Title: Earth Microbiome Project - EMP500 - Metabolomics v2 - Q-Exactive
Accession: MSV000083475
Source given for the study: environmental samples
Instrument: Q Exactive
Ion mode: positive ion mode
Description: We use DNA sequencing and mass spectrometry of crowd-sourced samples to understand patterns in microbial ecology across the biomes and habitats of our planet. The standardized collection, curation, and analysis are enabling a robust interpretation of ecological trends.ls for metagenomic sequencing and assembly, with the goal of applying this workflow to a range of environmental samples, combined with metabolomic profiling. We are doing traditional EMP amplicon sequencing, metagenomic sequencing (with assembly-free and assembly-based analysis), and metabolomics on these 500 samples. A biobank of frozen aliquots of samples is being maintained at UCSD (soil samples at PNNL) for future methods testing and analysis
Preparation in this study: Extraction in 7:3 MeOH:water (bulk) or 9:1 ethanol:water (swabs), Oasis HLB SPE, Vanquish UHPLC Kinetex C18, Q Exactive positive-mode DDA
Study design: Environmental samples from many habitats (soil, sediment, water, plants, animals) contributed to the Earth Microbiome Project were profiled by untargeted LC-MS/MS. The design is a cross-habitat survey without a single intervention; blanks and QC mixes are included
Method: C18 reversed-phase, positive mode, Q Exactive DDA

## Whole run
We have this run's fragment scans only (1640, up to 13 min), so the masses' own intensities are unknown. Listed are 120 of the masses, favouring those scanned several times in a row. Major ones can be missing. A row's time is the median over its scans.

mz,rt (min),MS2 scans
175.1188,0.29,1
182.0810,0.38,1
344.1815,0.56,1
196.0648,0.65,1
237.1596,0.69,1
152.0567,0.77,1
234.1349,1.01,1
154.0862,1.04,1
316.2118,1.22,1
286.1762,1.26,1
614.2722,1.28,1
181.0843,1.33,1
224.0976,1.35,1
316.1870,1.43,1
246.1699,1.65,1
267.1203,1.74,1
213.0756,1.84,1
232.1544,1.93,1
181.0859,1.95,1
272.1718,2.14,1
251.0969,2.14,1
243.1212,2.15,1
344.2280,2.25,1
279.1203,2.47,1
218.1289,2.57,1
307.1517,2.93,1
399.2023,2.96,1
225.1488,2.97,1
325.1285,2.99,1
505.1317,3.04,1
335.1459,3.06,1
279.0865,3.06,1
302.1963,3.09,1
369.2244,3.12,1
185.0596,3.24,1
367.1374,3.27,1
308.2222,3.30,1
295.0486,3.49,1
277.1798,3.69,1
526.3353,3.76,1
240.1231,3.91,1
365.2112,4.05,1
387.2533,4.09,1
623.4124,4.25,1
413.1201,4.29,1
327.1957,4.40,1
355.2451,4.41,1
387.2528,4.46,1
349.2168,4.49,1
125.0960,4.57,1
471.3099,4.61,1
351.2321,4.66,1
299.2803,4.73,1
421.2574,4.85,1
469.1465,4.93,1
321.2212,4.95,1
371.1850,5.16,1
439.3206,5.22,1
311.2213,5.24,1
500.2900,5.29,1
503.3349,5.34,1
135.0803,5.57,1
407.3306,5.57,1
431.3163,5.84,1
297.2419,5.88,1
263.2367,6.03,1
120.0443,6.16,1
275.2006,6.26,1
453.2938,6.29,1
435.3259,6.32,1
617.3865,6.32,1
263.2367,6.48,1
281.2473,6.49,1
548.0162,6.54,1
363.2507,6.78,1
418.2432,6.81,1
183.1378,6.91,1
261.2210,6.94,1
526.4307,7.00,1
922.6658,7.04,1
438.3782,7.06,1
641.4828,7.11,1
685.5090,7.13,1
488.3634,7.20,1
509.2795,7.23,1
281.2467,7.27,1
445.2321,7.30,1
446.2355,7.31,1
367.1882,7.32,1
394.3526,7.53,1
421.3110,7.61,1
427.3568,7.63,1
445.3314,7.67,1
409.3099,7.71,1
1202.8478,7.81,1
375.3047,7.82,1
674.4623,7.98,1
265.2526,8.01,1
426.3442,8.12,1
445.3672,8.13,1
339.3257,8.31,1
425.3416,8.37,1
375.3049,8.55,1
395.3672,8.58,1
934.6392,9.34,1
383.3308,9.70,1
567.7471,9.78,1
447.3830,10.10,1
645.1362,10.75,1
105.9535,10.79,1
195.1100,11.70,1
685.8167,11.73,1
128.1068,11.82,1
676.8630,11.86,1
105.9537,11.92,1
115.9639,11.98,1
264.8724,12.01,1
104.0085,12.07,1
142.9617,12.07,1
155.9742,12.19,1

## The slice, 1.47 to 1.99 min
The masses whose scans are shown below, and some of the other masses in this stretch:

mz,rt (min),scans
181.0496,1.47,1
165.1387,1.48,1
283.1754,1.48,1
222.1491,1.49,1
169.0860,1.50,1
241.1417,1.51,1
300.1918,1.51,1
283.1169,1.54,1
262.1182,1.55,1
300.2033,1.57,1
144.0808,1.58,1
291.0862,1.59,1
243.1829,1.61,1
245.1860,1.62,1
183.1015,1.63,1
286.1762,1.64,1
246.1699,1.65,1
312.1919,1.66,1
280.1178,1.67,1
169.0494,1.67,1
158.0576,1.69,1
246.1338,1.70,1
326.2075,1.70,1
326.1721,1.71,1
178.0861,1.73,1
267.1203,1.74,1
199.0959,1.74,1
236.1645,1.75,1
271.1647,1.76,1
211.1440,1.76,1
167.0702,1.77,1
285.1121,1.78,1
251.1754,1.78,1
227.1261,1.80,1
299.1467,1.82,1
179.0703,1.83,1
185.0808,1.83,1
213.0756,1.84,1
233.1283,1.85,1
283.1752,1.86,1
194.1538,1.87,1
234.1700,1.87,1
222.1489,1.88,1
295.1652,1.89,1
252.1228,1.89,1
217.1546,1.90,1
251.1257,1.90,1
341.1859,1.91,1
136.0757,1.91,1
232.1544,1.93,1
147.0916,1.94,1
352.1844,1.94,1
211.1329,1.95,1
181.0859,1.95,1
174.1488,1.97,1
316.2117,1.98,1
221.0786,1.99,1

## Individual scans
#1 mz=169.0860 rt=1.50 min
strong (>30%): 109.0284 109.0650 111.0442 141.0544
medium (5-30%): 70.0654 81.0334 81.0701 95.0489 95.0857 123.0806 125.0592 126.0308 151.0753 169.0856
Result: Formula C9H12O3 ([M+H]+), rings plus double bonds: 4. No structure assigned.
Peaks: m/z 81.0334 C5H5O+; m/z 81.0701 C6H9+; m/z 95.0489 C6H7O+; m/z 95.0857 C7H11+; m/z 109.0284 C6H5O2+; m/z 109.0650 C7H9O+; m/z 111.0442 C6H7O2+; m/z 123.0806 C8H11O+; m/z 125.0592 C7H9O2+; m/z 126.0308 C6H6O3+•; m/z 141.0544 C7H9O3+; m/z 151.0753 C9H11O2+; m/z 169.0856 C9H13O3+ (precursor)

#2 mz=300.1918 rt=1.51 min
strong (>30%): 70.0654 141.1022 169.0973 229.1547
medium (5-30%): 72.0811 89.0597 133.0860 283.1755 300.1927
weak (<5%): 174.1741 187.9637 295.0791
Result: Likely formula C14H25N3O4 ([M+H]+, ion C14H26N3O4+).
Ranked candidates for C14H25N3O4 [M+H]+: Ala-Pro-Ile, CCC(C)C(NC(=O)C1CCCN1C(=O)C(C)N)C(=O)O: 0.48; Ala-Pro-Leu, CC(C)CC(NC(=O)C1CCCN1C(=O)C(C)N)C(=O)O: 0.12; none of these: 0.40
Peaks: m/z 70.0654 C4H8N+; m/z 72.0811 C4H10N+; m/z 141.1022 C7H13N2O+; m/z 169.0973 C8H13N2O2+; m/z 229.1547 C11H21N2O3+; m/z 300.1927 C14H26N3O4+ (precursor)

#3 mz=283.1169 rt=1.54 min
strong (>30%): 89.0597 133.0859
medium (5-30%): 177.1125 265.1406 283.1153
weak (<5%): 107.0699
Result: Tentative formulas, best first: C14H19O6+, score 0.66. The first would be C14H18O6 as [M+H]+. If C14H19O6+: fragment formulas: 133.0859 C6H13O3+, 89.0597 C4H9O2+. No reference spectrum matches.

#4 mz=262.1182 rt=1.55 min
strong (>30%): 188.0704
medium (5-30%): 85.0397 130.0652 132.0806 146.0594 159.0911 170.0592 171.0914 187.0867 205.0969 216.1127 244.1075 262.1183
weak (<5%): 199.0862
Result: Tentatively Glycyl-tryptophan, NCC(=O)NC(Cc1c[nH]c2ccccc12)C(=O)O or a related isomer (C13H15N3O3, [M+H]+).
Peaks: m/z 85.0397 C3H5N2O+; m/z 130.0652 C9H8N+; m/z 132.0806 C9H10N+; m/z 146.0594 C9H8NO+; m/z 159.0911 C10H11N2+; m/z 170.0592 C11H8NO+; m/z 171.0914 C11H11N2+; m/z 187.0867 C11H11N2O+; m/z 188.0704 C11H10NO2+; m/z 199.0862 C12H11N2O+; m/z 205.0969 C11H13N2O2+; m/z 216.1127 C12H14N3O+; m/z 244.1075 C13H14N3O2+; m/z 262.1183 C13H16N3O3+ (precursor)

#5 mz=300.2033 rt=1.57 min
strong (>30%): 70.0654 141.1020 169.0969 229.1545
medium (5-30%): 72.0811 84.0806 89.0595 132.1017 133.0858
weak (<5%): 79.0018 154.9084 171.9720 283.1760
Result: Tentative formulas, best first: C13H26N5O3+, score 0.72. The first would be C13H25N5O3 as [M+H]+. If C13H26N5O3+: peaks explained: 283.1760 C13H23N4O3+, 229.1545 C11H21N2O3+, 169.0969 C8H13N2O2+, 141.1020 C7H13N2O+, 132.1017 C6H14NO2+, 84.0806 C5H10N+, 72.0811 C4H10N+, 70.0654 C4H8N+. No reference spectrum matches.

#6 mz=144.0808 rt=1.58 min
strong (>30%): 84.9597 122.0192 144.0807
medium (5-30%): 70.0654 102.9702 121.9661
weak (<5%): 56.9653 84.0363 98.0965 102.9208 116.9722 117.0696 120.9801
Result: The ion is C10H10N+. This scan alone may not settle the call.

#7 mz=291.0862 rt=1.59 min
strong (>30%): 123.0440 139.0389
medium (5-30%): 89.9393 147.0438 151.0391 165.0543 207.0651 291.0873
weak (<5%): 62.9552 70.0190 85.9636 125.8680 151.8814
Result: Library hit: epicatechin; C15H14O6; [M+H]+; Oc1cc(O)c2c(c1)OC(c1ccc(O)c(O)c1)C(O)C2. The spectrum does not separate it from 3`,4,4`,5,7-Pentahydroxyflavan (Oc1cc(O)c2c(c1)OC(c1ccc(O)c(O)c1)CC2O).
Peaks: m/z 123.0440 C7H7O2+; m/z 139.0389 C7H7O3+; m/z 147.0438 C9H7O2+; m/z 151.0391 C8H7O3+; m/z 165.0543 C9H9O3+; m/z 207.0651 C11H11O4+; m/z 291.0873 C15H15O6+ (precursor)

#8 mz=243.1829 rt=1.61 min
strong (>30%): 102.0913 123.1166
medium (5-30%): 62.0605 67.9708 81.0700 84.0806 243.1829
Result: Low-mass fragments fit 123.1166 C9H15+, 102.0913 C5H12NO+, 84.0806 C5H10N+, 81.0700 C6H9+, 62.0605 C2H8NO+. No formula scored well. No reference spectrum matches.

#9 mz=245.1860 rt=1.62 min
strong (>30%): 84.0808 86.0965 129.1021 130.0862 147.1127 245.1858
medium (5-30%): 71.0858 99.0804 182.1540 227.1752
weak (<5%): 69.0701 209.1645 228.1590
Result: Tentatively 6-amino-2-(hexanoylamino)hexanoic acid, CCCCCC(=O)NC(CCCCN)C(=O)O (C12H24N2O3, [M+H]+).
Ranked candidates for C12H24N2O3 [M+H]+: 6-amino-2-(hexanoylamino)hexanoic acid, CCCCCC(=O)NC(CCCCN)C(=O)O: 0.63; 2-amino-6-(hexanoylamino)hexanoic acid, CCCCCC(=O)NCCCCC(N)C(=O)O: 0.05; none of these: 0.32
Peaks: m/z 71.0858 C5H11+; m/z 84.0808 C5H10N+; m/z 86.0965 C5H12N+; m/z 99.0804 C6H11O+; m/z 129.1021 C6H13N2O+; m/z 130.0862 C6H12NO2+; m/z 147.1127 C6H15N2O2+; m/z 182.1540 C11H20NO+; m/z 209.1645 C12H21N2O+; m/z 227.1752 C12H23N2O2+; m/z 245.1858 C12H25N2O3+ (precursor)

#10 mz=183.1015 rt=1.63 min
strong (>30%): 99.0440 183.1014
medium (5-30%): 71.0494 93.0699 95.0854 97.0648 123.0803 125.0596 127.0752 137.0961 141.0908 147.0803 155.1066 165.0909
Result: Likely formula C10H14O3 ([M+H]+, ion C10H15O3+).
Peaks: m/z 71.0494 C4H7O+; m/z 93.0699 C7H9+; m/z 95.0854 C7H11+; m/z 97.0648 C6H9O+; m/z 99.0440 C5H7O2+; m/z 123.0803 C8H11O+; m/z 125.0596 C7H9O2+; m/z 127.0752 C7H11O2+; m/z 137.0961 C9H13O+; m/z 141.0908 C8H13O2+; m/z 147.0803 C10H11O+; m/z 155.1066 C9H15O2+; m/z 165.0909 C10H13O2+; m/z 183.1014 C10H15O3+ (precursor)

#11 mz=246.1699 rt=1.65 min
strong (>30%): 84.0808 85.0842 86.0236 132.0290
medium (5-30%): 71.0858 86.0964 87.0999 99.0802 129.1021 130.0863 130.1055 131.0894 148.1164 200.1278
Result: The ion is C12H24NO4+.
Peaks: m/z 71.0858 C5H11+; m/z 84.0808 C5H10N+; m/z 86.0236 C3H4NO2+; m/z 86.0964 C5H12N+; m/z 99.0802 C6H11O+; m/z 130.0863 C6H12NO2+; m/z 132.0290 C4H6NO4+; m/z 200.1278 C10H18NO3+

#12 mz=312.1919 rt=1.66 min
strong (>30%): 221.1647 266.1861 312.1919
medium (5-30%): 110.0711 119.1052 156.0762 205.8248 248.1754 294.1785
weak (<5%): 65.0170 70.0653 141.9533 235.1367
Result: Likely formula C15H25N3O4 ([M+H]+, ion C15H26N3O4+).
Ranked candidates for C15H25N3O4 [M+H]+: CCCCCC1OC(O)CC1n1cnc(CC(N)C(=O)O)c1: 0.21; 3-hydroxynonanoyl histidine, CCCCCCC(O)CC(=O)NC(Cc1cnc[nH]1)C(=O)O (in silico): 0.04; none of these: 0.75
Peaks: m/z 70.0653 C4H8N+; m/z 110.0711 C5H8N3+; m/z 156.0762 C6H10N3O2+; m/z 221.1647 C13H21N2O+; m/z 248.1754 C14H22N3O+; m/z 266.1861 C14H24N3O2+; m/z 312.1919 C15H26N3O4+ (precursor)

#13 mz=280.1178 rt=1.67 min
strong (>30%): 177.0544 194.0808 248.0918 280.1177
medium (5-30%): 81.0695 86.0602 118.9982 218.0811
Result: Likely formula C14H17NO5 ([M+H]+, ion C14H18NO5+).
Peaks: m/z 81.0695 C6H9+; m/z 86.0602 C4H8NO+; m/z 118.9982 C3H3O5+; m/z 177.0544 C10H9O3+; m/z 194.0808 C10H12NO3+; m/z 218.0811 C12H12NO3+; m/z 248.0918 C13H14NO4+; m/z 280.1177 C14H18NO5+ (precursor)

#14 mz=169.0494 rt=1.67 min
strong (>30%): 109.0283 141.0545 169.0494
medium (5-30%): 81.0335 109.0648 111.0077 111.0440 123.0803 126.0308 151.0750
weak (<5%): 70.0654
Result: The ion is C8H9O4+.
Peaks: m/z 81.0335 C5H5O+; m/z 109.0283 C6H5O2+; m/z 111.0077 C5H3O3+; m/z 111.0440 C6H7O2+; m/z 126.0308 C6H6O3+•; m/z 141.0545 C7H9O3+; m/z 169.0494 C8H9O4+ (precursor)

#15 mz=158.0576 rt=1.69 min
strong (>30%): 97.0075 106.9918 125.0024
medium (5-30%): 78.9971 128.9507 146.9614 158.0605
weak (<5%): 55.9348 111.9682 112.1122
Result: The ion is C8H9NNaO+. This ion alone may not settle the call. Much of the strong signal is not assigned to this ion.

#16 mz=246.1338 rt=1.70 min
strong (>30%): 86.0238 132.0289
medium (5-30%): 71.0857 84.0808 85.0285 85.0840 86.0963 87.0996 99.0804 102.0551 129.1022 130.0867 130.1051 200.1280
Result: Likely formula C11H19NO5 ([M+H]+, ion C11H20NO5+). Likely class: Carboxylic acids and derivatives.
Ranked candidates for C11H19NO5 [M+H]+: CCCCCC(=O)CC(NCC(=O)O)C(=O)O (in silico): 0.20; none of these: 0.80
Peaks: m/z 71.0857 C5H11+; m/z 84.0808 C5H10N+; m/z 85.0285 C4H5O2+; m/z 86.0238 C3H4NO2+; m/z 86.0963 C5H12N+; m/z 99.0804 C6H11O+; m/z 102.0551 C4H8NO2+; m/z 130.0867 C6H12NO2+; m/z 132.0289 C4H6NO4+; m/z 200.1280 C10H18NO3+

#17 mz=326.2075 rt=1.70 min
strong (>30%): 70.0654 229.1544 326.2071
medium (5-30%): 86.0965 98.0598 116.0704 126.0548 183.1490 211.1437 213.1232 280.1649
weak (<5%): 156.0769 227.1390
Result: Likely formula C16H27N3O4 ([M+H]+, ion C16H28N3O4+).
Ranked candidates for C16H27N3O4 [M+H]+: Pro-Ile-Pro, CCC(C)C(NC(=O)C1CCCN1)C(=O)N1CCCC1C(=O)O: 0.15; Ile-Pro-Pro, CCC(C)C(N)C(=O)N1CCCC1C(=O)N1CCCC1C(=O)O: 0.08; Pro-Leu-Pro, CC(C)CC(NC(=O)C1CCCN1)C(=O)N1CCCC1C(=O)O: 0.07; none of these: 0.70
Peaks: m/z 70.0654 C4H8N+; m/z 86.0965 C5H12N+; m/z 98.0598 C5H8NO+; m/z 116.0704 C5H10NO2+; m/z 126.0548 C6H8NO2+; m/z 183.1490 C10H19N2O+; m/z 211.1437 C11H19N2O2+; m/z 213.1232 C10H17N2O3+; m/z 227.1390 C11H19N2O3+; m/z 229.1544 C11H21N2O3+; m/z 280.1649 C14H22N3O3+; m/z 326.2071 C16H28N3O4+ (precursor)

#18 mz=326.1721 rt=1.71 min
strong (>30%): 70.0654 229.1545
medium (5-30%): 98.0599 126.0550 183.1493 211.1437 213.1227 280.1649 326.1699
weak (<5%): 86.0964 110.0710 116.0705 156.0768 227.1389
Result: Likely formula C15H23N3O5 ([M+H]+, ion C15H24N3O5+).
Ranked candidates for C15H23N3O5 [M+H]+: CC(C)C(NC(=O)C1CCCN1C(=O)C1CCC(=O)N1)C(=O)O (in silico): 0.10; none of these: 0.90
Peaks: m/z 70.0654 C4H8N+; m/z 86.0964 C5H12N+; m/z 98.0599 C5H8NO+; m/z 110.0710 C5H8N3+; m/z 116.0705 C5H10NO2+; m/z 126.0550 C6H8NO2+; m/z 183.1493 C10H19N2O+; m/z 211.1437 C11H19N2O2+; m/z 213.1227 C10H17N2O3+; m/z 229.1545 C11H21N2O3+; m/z 280.1649 C14H22N3O3+; m/z 326.1699 C15H24N3O5+ (precursor)

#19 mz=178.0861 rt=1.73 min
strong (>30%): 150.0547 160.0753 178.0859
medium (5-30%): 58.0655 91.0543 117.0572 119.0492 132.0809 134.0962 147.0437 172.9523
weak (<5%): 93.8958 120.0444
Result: The ion is C10H12NO2+.
Peaks: m/z 58.0655 C3H8N+; m/z 91.0543 C7H7+; m/z 119.0492 C8H7O+; m/z 120.0444 C7H6NO+; m/z 132.0809 C9H10N+; m/z 134.0962 C9H12N+; m/z 147.0437 C9H7O2+; m/z 150.0547 C8H8NO2+; m/z 160.0753 C10H10NO+; m/z 178.0859 C10H12NO2+ (precursor)

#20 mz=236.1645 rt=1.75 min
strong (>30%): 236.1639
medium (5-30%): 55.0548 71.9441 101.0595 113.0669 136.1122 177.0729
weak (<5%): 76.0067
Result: The ion is C14H22NO2+.
Peaks: m/z 55.0548 C4H7+; m/z 101.0595 C5H9O2+; m/z 136.1122 C9H14N+; m/z 236.1639 C14H22NO2+ (precursor)

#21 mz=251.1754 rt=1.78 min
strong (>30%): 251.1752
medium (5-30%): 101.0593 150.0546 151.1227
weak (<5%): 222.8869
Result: The ion is C14H23N2O2+.
Peaks: m/z 101.0593 C5H9O2+; m/z 150.0546 C8H8NO2+; m/z 151.1227 C9H15N2+; m/z 251.1752 C14H23N2O2+ (precursor)

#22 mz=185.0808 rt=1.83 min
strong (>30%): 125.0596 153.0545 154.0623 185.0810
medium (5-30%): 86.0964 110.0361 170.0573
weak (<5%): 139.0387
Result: [M+H]+, C9H12O4, COc1cc(O)cc(OC)c1OC, 3,4,5-Trimethoxyphenol [level 2].
Peaks: m/z 125.0596 C7H9O2+; m/z 139.0387 C7H7O3+; m/z 153.0545 C8H9O3+; m/z 154.0623 C8H10O3+•; m/z 185.0810 C9H13O4+ (precursor)

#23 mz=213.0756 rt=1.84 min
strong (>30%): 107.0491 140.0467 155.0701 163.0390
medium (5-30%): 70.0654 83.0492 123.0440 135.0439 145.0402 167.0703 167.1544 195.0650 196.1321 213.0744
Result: Ion C10H13O5+; neutral C10H12O5, RDBE 5; structure open.
Peaks: m/z 83.0492 C5H7O+; m/z 107.0491 C7H7O+; m/z 123.0440 C7H7O2+; m/z 135.0439 C8H7O2+; m/z 140.0467 C7H8O3+•; m/z 155.0701 C8H11O3+; m/z 163.0390 C9H7O3+; m/z 167.0703 C9H11O3+; m/z 195.0650 C10H11O4+; m/z 213.0744 C10H13O5+ (precursor)

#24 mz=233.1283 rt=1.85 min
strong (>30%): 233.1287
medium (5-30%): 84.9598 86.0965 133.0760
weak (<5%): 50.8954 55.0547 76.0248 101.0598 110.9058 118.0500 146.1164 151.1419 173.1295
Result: Best ion formula, uncertain: C13H17N2O2+.
Peaks: m/z 55.0547 C4H7+; m/z 86.0965 C5H12N+; m/z 101.0598 C5H9O2+; m/z 133.0760 C8H9N2+; m/z 233.1287 C13H17N2O2+ (precursor)

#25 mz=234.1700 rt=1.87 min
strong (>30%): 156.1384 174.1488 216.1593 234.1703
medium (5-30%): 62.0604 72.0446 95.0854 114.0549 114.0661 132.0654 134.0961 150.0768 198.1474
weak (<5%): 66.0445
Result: Likely formula C11H23NO4 ([M+H]+, ion C11H24NO4+).
Ranked candidates for C11H23NO4 [M+H]+: CCCCCC(O)C(CC(=O)O)NCCO (in silico): 0.10; none of these: 0.90
Peaks: m/z 62.0604 C2H8NO+; m/z 72.0446 C3H6NO+; m/z 95.0854 C7H11+; m/z 114.0549 C5H8NO2+; m/z 132.0654 C5H10NO3+; m/z 134.0961 C9H12N+; m/z 150.0768 C5H12NO4+; m/z 156.1384 C9H18NO+; m/z 174.1488 C9H20NO2+; m/z 216.1593 C11H22NO3+; m/z 234.1703 C11H24NO4+ (precursor)

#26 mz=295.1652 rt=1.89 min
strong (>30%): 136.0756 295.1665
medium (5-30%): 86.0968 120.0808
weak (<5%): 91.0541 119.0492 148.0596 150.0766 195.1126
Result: [M+H]+ of C15H22N2O4. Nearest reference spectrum H-Tyr-Leu-OH, CC(C)CC(NC(=O)C(N)Cc1ccc(O)cc1)C(=O)O; the fit is partial, so an isomer is as likely. Ambiguous: H-Tyr-Ile-OH (CCC(C)C(NC(=O)C(N)Cc1ccc(O)cc1)C(=O)O) fits too.
Peaks: m/z 86.0968 C5H12N+; m/z 91.0541 C7H7+; m/z 119.0492 C8H7O+; m/z 120.0808 C8H10N+; m/z 136.0756 C8H10NO+; m/z 295.1665 C15H23N2O4+ (precursor)

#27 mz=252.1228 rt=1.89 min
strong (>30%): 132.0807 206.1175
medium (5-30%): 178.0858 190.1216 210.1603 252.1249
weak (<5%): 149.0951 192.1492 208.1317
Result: Likely formula C13H17NO4 ([M+H]+, ion C13H18NO4+).
Ranked candidates for C13H17NO4 [M+H]+: 2-[(2-ethoxy-2-oxoethyl)amino]-3-phenylpropanoic acid, CCOC(=O)CNC(Cc1ccccc1)C(=O)O: 0.19; 2-[(2-ethoxyacetyl)amino]-3-phenylpropanoic acid, CCOCC(=O)NC(Cc1ccccc1)C(=O)O: 0.13; none of these: 0.68
Peaks: m/z 132.0807 C9H10N+; m/z 178.0858 C10H12NO2+; m/z 190.1216 C12H16NO+; m/z 206.1175 C12H16NO2+; m/z 252.1249 C13H18NO4+ (precursor)

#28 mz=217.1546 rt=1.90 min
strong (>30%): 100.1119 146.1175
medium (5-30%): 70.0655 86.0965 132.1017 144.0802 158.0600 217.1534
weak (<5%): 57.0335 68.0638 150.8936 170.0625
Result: Likely formula C10H20N2O3 ([M+H]+, ion C10H21N2O3+).
Peaks: m/z 70.0655 C4H8N+; m/z 86.0965 C5H12N+; m/z 100.1119 C6H14N+; m/z 132.1017 C6H14NO2+; m/z 146.1175 C7H16NO2+; m/z 217.1534 C10H21N2O3+ (precursor)

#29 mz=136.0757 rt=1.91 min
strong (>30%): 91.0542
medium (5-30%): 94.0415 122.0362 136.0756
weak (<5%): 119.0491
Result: The ion is C8H10NO+.
Peaks: m/z 91.0542 C7H7+; m/z 136.0756 C8H10NO+ (precursor)

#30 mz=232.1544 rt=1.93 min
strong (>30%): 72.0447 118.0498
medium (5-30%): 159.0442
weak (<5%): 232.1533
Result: The ion is C11H22NO4+.
Peaks: m/z 72.0447 C3H6NO+; m/z 118.0498 C4H8NO3+; m/z 232.1533 C11H22NO4+ (precursor)

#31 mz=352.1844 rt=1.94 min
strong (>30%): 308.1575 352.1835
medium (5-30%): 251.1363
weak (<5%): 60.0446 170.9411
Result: The ion is C15H27N3NaO5+.
Ranked candidates for C15H27N3O5 [M+Na]+: Thr-Pro-Ile, CCC(C)C(NC(=O)C1CCCN1C(=O)C(N)C(C)O)C(=O)O: 0.07; COC(=O)C1CCCN1C(=O)C(NC(=O)C(N)C(C)O)C(C)C (in silico): 0.06; Thr-Pro-Leu, CC(C)CC(NC(=O)C1CCCN1C(=O)C(N)C(C)O)C(=O)O: 0.05; Ile-Thr-Pro, CCC(C)C(N)C(=O)NC(C(=O)N1CCCC1C(=O)O)C(C)O: 0.04; Thr-Ile-Pro, CCC(C)C(NC(=O)C(N)C(C)O)C(=O)N1CCCC1C(=O)O: 0.04; none of these: 0.74
Peaks: m/z 251.1363 C11H20N2NaO3+; m/z 308.1575 C13H23N3NaO4+; m/z 352.1835 C15H27N3NaO5+ (precursor)

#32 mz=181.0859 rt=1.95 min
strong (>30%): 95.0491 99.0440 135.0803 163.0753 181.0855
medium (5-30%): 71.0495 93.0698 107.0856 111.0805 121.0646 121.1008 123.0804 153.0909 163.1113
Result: The ion is C10H13O3+.
Peaks: m/z 71.0495 C4H7O+; m/z 93.0698 C7H9+; m/z 95.0491 C6H7O+; m/z 99.0440 C5H7O2+; m/z 107.0856 C8H11+; m/z 111.0805 C7H11O+; m/z 121.0646 C8H9O+; m/z 123.0804 C8H11O+; m/z 135.0803 C9H11O+; m/z 153.0909 C9H13O2+; m/z 163.0753 C10H11O2+; m/z 181.0855 C10H13O3+ (precursor)

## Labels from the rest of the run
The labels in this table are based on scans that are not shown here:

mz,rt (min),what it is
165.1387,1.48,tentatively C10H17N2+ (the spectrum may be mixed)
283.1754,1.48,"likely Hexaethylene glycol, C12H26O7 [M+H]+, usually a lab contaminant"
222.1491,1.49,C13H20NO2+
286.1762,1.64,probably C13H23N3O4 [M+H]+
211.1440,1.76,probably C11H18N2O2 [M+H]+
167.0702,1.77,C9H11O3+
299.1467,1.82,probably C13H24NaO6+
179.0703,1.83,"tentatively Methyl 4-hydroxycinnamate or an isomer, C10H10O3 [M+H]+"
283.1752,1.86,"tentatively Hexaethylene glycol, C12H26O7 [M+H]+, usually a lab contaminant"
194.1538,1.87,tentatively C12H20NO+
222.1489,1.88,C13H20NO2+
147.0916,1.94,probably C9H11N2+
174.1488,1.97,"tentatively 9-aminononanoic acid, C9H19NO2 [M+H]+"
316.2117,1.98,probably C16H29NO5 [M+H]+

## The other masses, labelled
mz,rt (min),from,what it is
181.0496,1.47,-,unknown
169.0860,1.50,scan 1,probably C9H12O3 [M+H]+
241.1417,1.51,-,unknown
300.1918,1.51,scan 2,probably C14H25N3O4 [M+H]+
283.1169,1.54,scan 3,unknown
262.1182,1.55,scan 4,"tentatively Glycyl-tryptophan or an isomer, C13H15N3O3 [M+H]+"
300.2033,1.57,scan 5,unknown
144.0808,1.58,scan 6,probably C10H10N+
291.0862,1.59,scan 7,"putatively epicatechin or an isomer, C15H14O6 [M+H]+"
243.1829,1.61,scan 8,unknown
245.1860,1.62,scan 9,"tentatively 6-amino-2-(hexanoylamino)hexanoic acid, C12H24N2O3 [M+H]+"
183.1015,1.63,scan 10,probably C10H14O3 [M+H]+
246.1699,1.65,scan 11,C12H24NO4+
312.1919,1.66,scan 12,probably C15H25N3O4 [M+H]+
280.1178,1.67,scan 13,probably C14H17NO5 [M+H]+
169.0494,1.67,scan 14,C8H9O4+
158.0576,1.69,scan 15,probably C8H9NNaO+ (the spectrum may be mixed)
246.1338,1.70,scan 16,probably C11H19NO5 [M+H]+
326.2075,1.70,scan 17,probably C16H27N3O4 [M+H]+
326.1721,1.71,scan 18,probably C15H23N3O5 [M+H]+
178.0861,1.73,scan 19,C10H12NO2+
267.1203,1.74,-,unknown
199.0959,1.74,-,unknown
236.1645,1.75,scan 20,C14H22NO2+
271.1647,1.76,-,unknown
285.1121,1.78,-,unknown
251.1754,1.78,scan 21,C14H23N2O2+
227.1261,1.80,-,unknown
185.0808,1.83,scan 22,"putatively 3,4,5-Trimethoxyphenol, C9H12O4 [M+H]+"
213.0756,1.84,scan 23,C10H13O5+
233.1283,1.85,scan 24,tentatively C13H17N2O2+
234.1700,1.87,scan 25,probably C11H23NO4 [M+H]+
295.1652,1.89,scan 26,"tentatively H-Tyr-Leu-OH or an isomer, C15H22N2O4 [M+H]+"
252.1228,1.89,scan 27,probably C13H17NO4 [M+H]+
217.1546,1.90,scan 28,probably C10H20N2O3 [M+H]+
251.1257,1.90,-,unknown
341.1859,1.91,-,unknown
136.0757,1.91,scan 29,C8H10NO+
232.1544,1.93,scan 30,C11H22NO4+
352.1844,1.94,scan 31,C15H27N3NaO5+
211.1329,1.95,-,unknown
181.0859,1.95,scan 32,C10H13O3+
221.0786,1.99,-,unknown